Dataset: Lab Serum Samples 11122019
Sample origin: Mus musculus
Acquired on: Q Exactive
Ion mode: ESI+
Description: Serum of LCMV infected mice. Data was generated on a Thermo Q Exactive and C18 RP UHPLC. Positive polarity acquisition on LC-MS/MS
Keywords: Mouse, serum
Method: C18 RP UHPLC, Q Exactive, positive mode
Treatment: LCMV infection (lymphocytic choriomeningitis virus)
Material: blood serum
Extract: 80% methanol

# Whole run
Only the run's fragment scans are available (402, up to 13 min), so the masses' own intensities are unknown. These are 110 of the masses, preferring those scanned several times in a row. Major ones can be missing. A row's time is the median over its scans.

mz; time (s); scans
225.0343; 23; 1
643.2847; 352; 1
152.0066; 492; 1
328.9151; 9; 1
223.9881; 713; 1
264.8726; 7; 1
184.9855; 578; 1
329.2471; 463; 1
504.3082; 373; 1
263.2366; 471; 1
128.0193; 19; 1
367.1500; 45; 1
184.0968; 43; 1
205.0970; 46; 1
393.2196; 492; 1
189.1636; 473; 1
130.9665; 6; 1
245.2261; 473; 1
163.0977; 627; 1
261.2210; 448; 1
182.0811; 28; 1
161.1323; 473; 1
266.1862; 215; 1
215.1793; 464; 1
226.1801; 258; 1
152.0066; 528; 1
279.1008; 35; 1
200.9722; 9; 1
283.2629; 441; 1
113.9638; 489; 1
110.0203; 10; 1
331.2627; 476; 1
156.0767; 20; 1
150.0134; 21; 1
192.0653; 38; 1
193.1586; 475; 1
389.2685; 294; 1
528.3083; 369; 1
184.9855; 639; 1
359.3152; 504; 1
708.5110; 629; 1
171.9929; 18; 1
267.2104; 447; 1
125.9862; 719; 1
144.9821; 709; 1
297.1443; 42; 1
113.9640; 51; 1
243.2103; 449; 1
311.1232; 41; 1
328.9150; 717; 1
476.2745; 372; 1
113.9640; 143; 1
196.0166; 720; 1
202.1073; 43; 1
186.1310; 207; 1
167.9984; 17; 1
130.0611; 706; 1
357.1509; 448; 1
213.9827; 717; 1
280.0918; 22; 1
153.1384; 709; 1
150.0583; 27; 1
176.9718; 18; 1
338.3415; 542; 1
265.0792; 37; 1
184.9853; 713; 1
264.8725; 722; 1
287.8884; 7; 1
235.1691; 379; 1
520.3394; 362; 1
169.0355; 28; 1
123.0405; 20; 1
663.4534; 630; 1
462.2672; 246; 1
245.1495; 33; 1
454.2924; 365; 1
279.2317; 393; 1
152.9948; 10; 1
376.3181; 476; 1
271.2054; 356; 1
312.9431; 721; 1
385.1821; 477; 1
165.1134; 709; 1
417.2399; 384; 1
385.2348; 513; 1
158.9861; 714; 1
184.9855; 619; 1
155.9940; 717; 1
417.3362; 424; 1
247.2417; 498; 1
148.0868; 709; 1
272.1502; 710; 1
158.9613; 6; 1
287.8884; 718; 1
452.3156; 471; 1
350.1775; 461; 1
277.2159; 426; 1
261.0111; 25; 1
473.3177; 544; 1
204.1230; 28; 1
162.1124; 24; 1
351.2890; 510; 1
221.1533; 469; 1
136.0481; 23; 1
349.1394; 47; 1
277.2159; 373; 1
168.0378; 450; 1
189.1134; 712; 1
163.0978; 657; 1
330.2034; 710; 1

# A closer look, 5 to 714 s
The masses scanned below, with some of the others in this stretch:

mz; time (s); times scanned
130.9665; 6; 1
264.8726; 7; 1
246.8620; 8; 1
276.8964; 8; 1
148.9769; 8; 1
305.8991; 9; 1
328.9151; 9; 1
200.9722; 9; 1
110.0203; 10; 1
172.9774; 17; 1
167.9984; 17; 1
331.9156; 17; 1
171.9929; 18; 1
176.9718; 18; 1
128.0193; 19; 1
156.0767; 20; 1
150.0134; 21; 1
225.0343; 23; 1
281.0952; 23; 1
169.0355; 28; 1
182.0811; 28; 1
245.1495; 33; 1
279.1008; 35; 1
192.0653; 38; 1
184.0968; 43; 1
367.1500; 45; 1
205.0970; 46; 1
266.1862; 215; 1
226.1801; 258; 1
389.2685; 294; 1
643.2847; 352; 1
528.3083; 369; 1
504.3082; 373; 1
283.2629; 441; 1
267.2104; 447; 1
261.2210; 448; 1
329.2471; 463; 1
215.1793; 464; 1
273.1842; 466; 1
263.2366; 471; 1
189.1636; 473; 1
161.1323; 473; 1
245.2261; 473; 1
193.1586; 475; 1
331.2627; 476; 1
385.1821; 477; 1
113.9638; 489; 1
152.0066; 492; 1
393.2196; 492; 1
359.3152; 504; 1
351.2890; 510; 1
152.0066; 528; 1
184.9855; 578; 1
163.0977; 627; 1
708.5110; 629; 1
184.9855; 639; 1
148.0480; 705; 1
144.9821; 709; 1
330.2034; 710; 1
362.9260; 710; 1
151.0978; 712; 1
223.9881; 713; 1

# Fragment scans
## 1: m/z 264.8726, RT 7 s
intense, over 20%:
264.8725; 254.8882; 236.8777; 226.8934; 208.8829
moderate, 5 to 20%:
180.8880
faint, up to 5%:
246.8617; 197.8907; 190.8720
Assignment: Likely inorganic or metal-containing ion. (p = 0.80)

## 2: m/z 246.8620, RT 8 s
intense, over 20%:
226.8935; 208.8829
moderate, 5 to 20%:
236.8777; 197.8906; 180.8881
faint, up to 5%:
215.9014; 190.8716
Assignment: Likely inorganic or metal-containing ion. (p = 0.80)

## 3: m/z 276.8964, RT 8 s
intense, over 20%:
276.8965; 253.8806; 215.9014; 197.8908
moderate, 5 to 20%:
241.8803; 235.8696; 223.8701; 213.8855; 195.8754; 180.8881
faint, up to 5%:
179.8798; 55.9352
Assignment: Likely inorganic or metal-containing ion. (p = 0.80)

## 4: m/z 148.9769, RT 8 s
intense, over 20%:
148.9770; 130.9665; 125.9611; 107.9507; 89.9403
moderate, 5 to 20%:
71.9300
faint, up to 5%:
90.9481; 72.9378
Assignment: Likely inorganic or metal-containing ion. (p = 0.80)

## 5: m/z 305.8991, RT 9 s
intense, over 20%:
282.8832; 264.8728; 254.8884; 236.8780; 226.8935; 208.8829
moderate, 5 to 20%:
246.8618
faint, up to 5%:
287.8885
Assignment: Likely inorganic or metal-containing ion. (p = 0.80)

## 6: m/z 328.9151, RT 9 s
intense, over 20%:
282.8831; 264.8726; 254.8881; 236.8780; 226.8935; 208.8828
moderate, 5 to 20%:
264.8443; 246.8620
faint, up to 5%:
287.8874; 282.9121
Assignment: Likely inorganic or metal-containing ion. (p = 0.80)

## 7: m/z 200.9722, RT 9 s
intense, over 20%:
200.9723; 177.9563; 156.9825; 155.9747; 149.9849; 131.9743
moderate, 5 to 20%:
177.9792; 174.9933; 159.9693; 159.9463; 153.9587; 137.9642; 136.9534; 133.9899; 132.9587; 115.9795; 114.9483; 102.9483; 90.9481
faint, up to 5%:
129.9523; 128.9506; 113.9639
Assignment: Likely inorganic or metal-containing ion. (p = 0.80)

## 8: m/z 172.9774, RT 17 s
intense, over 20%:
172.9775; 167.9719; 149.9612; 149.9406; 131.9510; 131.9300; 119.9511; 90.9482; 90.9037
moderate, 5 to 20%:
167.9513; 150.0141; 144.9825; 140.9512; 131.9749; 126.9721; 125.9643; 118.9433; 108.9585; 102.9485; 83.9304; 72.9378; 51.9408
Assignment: Likely inorganic or metal-containing ion. (p = 0.80)

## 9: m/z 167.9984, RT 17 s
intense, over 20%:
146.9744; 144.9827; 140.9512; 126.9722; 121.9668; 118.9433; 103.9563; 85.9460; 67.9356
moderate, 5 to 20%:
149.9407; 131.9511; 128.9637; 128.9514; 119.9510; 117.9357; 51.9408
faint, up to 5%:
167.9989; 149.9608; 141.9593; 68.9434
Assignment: Likely inorganic or metal-containing ion. (p = 0.80)

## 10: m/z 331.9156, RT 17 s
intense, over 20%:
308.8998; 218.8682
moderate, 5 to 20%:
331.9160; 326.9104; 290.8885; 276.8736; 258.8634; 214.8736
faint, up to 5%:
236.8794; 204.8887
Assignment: Likely inorganic or metal-containing ion. (p = 0.80)

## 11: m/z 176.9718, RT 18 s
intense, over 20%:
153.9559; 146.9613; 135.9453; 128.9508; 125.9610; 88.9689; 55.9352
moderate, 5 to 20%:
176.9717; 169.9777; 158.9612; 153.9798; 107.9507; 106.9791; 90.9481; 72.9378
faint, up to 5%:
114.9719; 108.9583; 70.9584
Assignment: Likely inorganic or metal-containing ion. (p = 0.80)

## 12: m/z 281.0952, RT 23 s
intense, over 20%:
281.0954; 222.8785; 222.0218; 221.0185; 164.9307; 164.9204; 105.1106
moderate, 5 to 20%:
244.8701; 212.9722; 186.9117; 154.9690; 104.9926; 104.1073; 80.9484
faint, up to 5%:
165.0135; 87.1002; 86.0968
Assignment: Composition C8H20NNaO6P+; not identified further. The selected precursor is its M+1 isotope peak.

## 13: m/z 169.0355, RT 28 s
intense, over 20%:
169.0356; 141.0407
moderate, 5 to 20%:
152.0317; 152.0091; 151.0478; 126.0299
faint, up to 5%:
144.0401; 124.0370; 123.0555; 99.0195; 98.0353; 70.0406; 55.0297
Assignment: Likely Uric acid, O=c1[nH]c(=O)c2[nH]c(O)nc2[nH]1 (C5H4N4O3, [M+H]+). (p = 0.86). Class: Imidazopyrimidines.
Fragment ions: 169.0356 precursor; 141.0407 C4H5N4O2+; 126.0299 C4H4N3O2+; 99.0195 C3H3N2O2+; 98.0353 C3H4N3O+
Possible structures for C5H4N4O3 [M+H]+ (probability): Uric acid, O=c1[nH]c(=O)c2[nH]c(O)nc2[nH]1 0.86; 2,4-dihydro-1H-pyrazolo[4,3-d]pyrimidine-3,5,7-trione, O=c1[nH]c(=O)c2[nH][nH]c(=O)c2[nH]1 0.04; other 0.10

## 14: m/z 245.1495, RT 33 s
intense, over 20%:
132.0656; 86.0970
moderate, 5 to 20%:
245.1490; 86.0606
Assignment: [M+H]+ of C11H20N2O4; probably CC(C)CC(N)C(=O)N1CC(O)CC1C(=O)O or a near isomer. (p = 0.70). Class: Carboxylic acids and derivatives.
Fragment ions: 245.1490 precursor; 132.0656 C5H10NO3+; 86.0970 C5H12N+; 86.0606 C4H8NO+

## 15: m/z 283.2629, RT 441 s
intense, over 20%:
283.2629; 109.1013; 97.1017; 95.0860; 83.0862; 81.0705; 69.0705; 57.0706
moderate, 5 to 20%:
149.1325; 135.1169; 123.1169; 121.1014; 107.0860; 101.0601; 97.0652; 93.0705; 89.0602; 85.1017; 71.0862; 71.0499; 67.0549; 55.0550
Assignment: Likely formula C18H34O2 ([M+H]+, ion C18H35O2+). (p = 0.81).
Fragment ions: 283.2629 precursor; 149.1325 C11H17+; 135.1169 C10H15+; 123.1169 C9H15+; 121.1014 C9H13+; 109.1013 C8H13+; 107.0860 C8H11+; 101.0601 C5H9O2+; 97.1017 C7H13+; 97.0652 C6H9O+; 95.0860 C7H11+; 93.0705 C7H9+; 85.1017 C6H13+; 83.0862 C6H11+; 81.0705 C6H9+; 71.0862 C5H11+; 71.0499 C4H7O+; 69.0705 C5H9+; 67.0549 C5H7+; 57.0706 C4H9+; 55.0550 C4H7+

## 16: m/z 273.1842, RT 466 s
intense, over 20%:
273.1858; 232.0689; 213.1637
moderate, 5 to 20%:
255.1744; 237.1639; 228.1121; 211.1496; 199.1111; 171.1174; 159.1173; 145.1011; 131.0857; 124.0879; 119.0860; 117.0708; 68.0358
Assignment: Losses from the precursor: H2O to 255.1744, 2 H2O to 237.1639, C2H4O2 to 213.1637. Small ions: 171.1174 C13H15+, 159.1173 C12H15+, 145.1011 C11H13+, 131.0857 C10H11+, 119.0860 C9H11+. No formula scored well. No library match.

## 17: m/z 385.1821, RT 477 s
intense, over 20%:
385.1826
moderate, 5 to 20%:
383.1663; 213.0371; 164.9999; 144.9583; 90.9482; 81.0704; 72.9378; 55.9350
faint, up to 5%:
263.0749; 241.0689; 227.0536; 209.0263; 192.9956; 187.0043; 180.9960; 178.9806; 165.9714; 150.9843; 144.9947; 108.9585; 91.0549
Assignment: Small ions: 81.0704 C6H9+. No formula scored well. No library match.

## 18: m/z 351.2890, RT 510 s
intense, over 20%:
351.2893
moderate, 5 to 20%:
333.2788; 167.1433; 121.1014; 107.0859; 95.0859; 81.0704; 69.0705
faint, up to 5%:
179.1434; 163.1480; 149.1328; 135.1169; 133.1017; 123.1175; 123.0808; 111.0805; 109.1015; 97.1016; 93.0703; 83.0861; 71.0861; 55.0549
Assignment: Tentatively 3,4-Dimethyl-5-pentyl-2-furanundecanoic acid, CCCCCc1oc(CCCCCCCCCCC(=O)O)c(C)c1C or a related isomer (C22H38O3, [M+H]+). (p = 0.63).
Fragment ions: 351.2893 precursor; 333.2788 C22H37O2+; 179.1434 C12H19O+; 167.1433 C11H19O+; 163.1480 C12H19+; 149.1328 C11H17+; 135.1169 C10H15+; 133.1017 C10H13+; 123.1175 C9H15+; 123.0808 C8H11O+; 121.1014 C9H13+; 111.0805 C7H11O+; 109.1015 C8H13+; 107.0859 C8H11+; 97.1016 C7H13+; 95.0859 C7H11+; 93.0703 C7H9+; 83.0861 C6H11+; 81.0704 C6H9+; 71.0861 C5H11+; 69.0705 C5H9+; 55.0549 C4H7+

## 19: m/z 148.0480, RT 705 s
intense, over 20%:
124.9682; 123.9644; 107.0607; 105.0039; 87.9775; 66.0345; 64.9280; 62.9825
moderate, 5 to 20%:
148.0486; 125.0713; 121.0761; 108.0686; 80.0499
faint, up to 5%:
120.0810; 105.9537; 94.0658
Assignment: Small ions: 80.0499 C5H6N+. No formula scored well. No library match.

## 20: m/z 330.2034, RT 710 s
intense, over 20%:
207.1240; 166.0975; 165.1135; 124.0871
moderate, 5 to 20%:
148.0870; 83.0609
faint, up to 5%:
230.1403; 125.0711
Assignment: Small ions: 166.0975 C8H12N3O+, 165.1135 C8H13N4+, 124.0871 C6H10N3+, 83.0609 C4H7N2+. Ranked ion formulas (unconfirmed): C16H24N7O+, score 0.15. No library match.

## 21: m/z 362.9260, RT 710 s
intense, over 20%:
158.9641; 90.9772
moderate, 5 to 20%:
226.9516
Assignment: Likely salt cluster ion. (p = 0.94)

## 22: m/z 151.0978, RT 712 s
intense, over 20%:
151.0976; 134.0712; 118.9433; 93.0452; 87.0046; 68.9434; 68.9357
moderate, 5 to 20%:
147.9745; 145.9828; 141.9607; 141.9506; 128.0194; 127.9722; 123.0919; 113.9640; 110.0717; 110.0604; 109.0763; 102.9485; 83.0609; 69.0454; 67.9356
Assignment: Tentative composition C7H11N4+.

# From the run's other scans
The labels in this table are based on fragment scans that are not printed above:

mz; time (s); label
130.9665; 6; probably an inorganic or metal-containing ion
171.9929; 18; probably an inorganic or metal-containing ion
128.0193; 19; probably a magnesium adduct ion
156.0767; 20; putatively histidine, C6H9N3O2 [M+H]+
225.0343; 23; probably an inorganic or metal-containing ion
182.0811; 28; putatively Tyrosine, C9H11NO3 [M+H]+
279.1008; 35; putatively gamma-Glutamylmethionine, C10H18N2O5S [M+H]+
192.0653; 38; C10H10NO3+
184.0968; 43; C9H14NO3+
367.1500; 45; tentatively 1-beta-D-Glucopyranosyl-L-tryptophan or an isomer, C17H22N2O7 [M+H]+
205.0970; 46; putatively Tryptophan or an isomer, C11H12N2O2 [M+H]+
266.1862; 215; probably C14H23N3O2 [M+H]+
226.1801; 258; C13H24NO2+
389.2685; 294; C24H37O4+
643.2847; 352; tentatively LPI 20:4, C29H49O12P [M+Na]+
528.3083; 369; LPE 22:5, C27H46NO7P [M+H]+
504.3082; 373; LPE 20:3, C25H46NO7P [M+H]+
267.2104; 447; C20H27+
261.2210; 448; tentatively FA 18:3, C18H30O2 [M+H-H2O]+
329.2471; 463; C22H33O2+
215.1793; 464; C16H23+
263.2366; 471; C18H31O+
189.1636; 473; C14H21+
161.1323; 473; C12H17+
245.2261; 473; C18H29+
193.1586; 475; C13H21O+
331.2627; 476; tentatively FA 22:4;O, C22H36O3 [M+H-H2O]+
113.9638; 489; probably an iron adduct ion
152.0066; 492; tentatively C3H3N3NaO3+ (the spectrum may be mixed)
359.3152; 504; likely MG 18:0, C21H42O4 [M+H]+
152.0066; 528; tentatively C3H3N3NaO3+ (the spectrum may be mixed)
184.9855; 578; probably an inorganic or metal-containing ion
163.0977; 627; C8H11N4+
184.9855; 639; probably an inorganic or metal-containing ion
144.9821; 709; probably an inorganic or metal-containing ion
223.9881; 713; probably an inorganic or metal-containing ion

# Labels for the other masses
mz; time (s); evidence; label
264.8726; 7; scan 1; probably an inorganic or metal-containing ion
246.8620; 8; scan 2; probably an inorganic or metal-containing ion
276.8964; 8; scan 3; probably an inorganic or metal-containing ion
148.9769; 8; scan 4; probably an inorganic or metal-containing ion
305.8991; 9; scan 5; probably an inorganic or metal-containing ion
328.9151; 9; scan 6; probably an inorganic or metal-containing ion
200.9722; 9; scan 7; probably an inorganic or metal-containing ion
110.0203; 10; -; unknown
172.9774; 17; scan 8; probably an inorganic or metal-containing ion
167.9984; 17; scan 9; probably an inorganic or metal-containing ion
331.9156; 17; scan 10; probably an inorganic or metal-containing ion
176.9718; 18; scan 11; probably an inorganic or metal-containing ion
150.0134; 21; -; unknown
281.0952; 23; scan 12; perhaps an isotope peak of C8H20NNaO6P+
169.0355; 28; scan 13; likely Uric acid, C5H4N4O3 [M+H]+
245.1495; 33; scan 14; likely CC(C)CC(N)C(=O)N1CC(O)CC1C(=O)O or an isomer, C11H20N2O4 [M+H]+
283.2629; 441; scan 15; probably C18H34O2 [M+H]+
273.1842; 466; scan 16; unknown
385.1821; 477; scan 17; unknown
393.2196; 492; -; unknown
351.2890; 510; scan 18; tentatively 3,4-Dimethyl-5-pentyl-2-furanundecanoic acid or an isomer, C22H38O3 [M+H]+
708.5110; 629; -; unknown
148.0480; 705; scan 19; unknown
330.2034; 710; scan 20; unknown
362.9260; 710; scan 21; probably a salt cluster ion
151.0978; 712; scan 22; tentatively C7H11N4+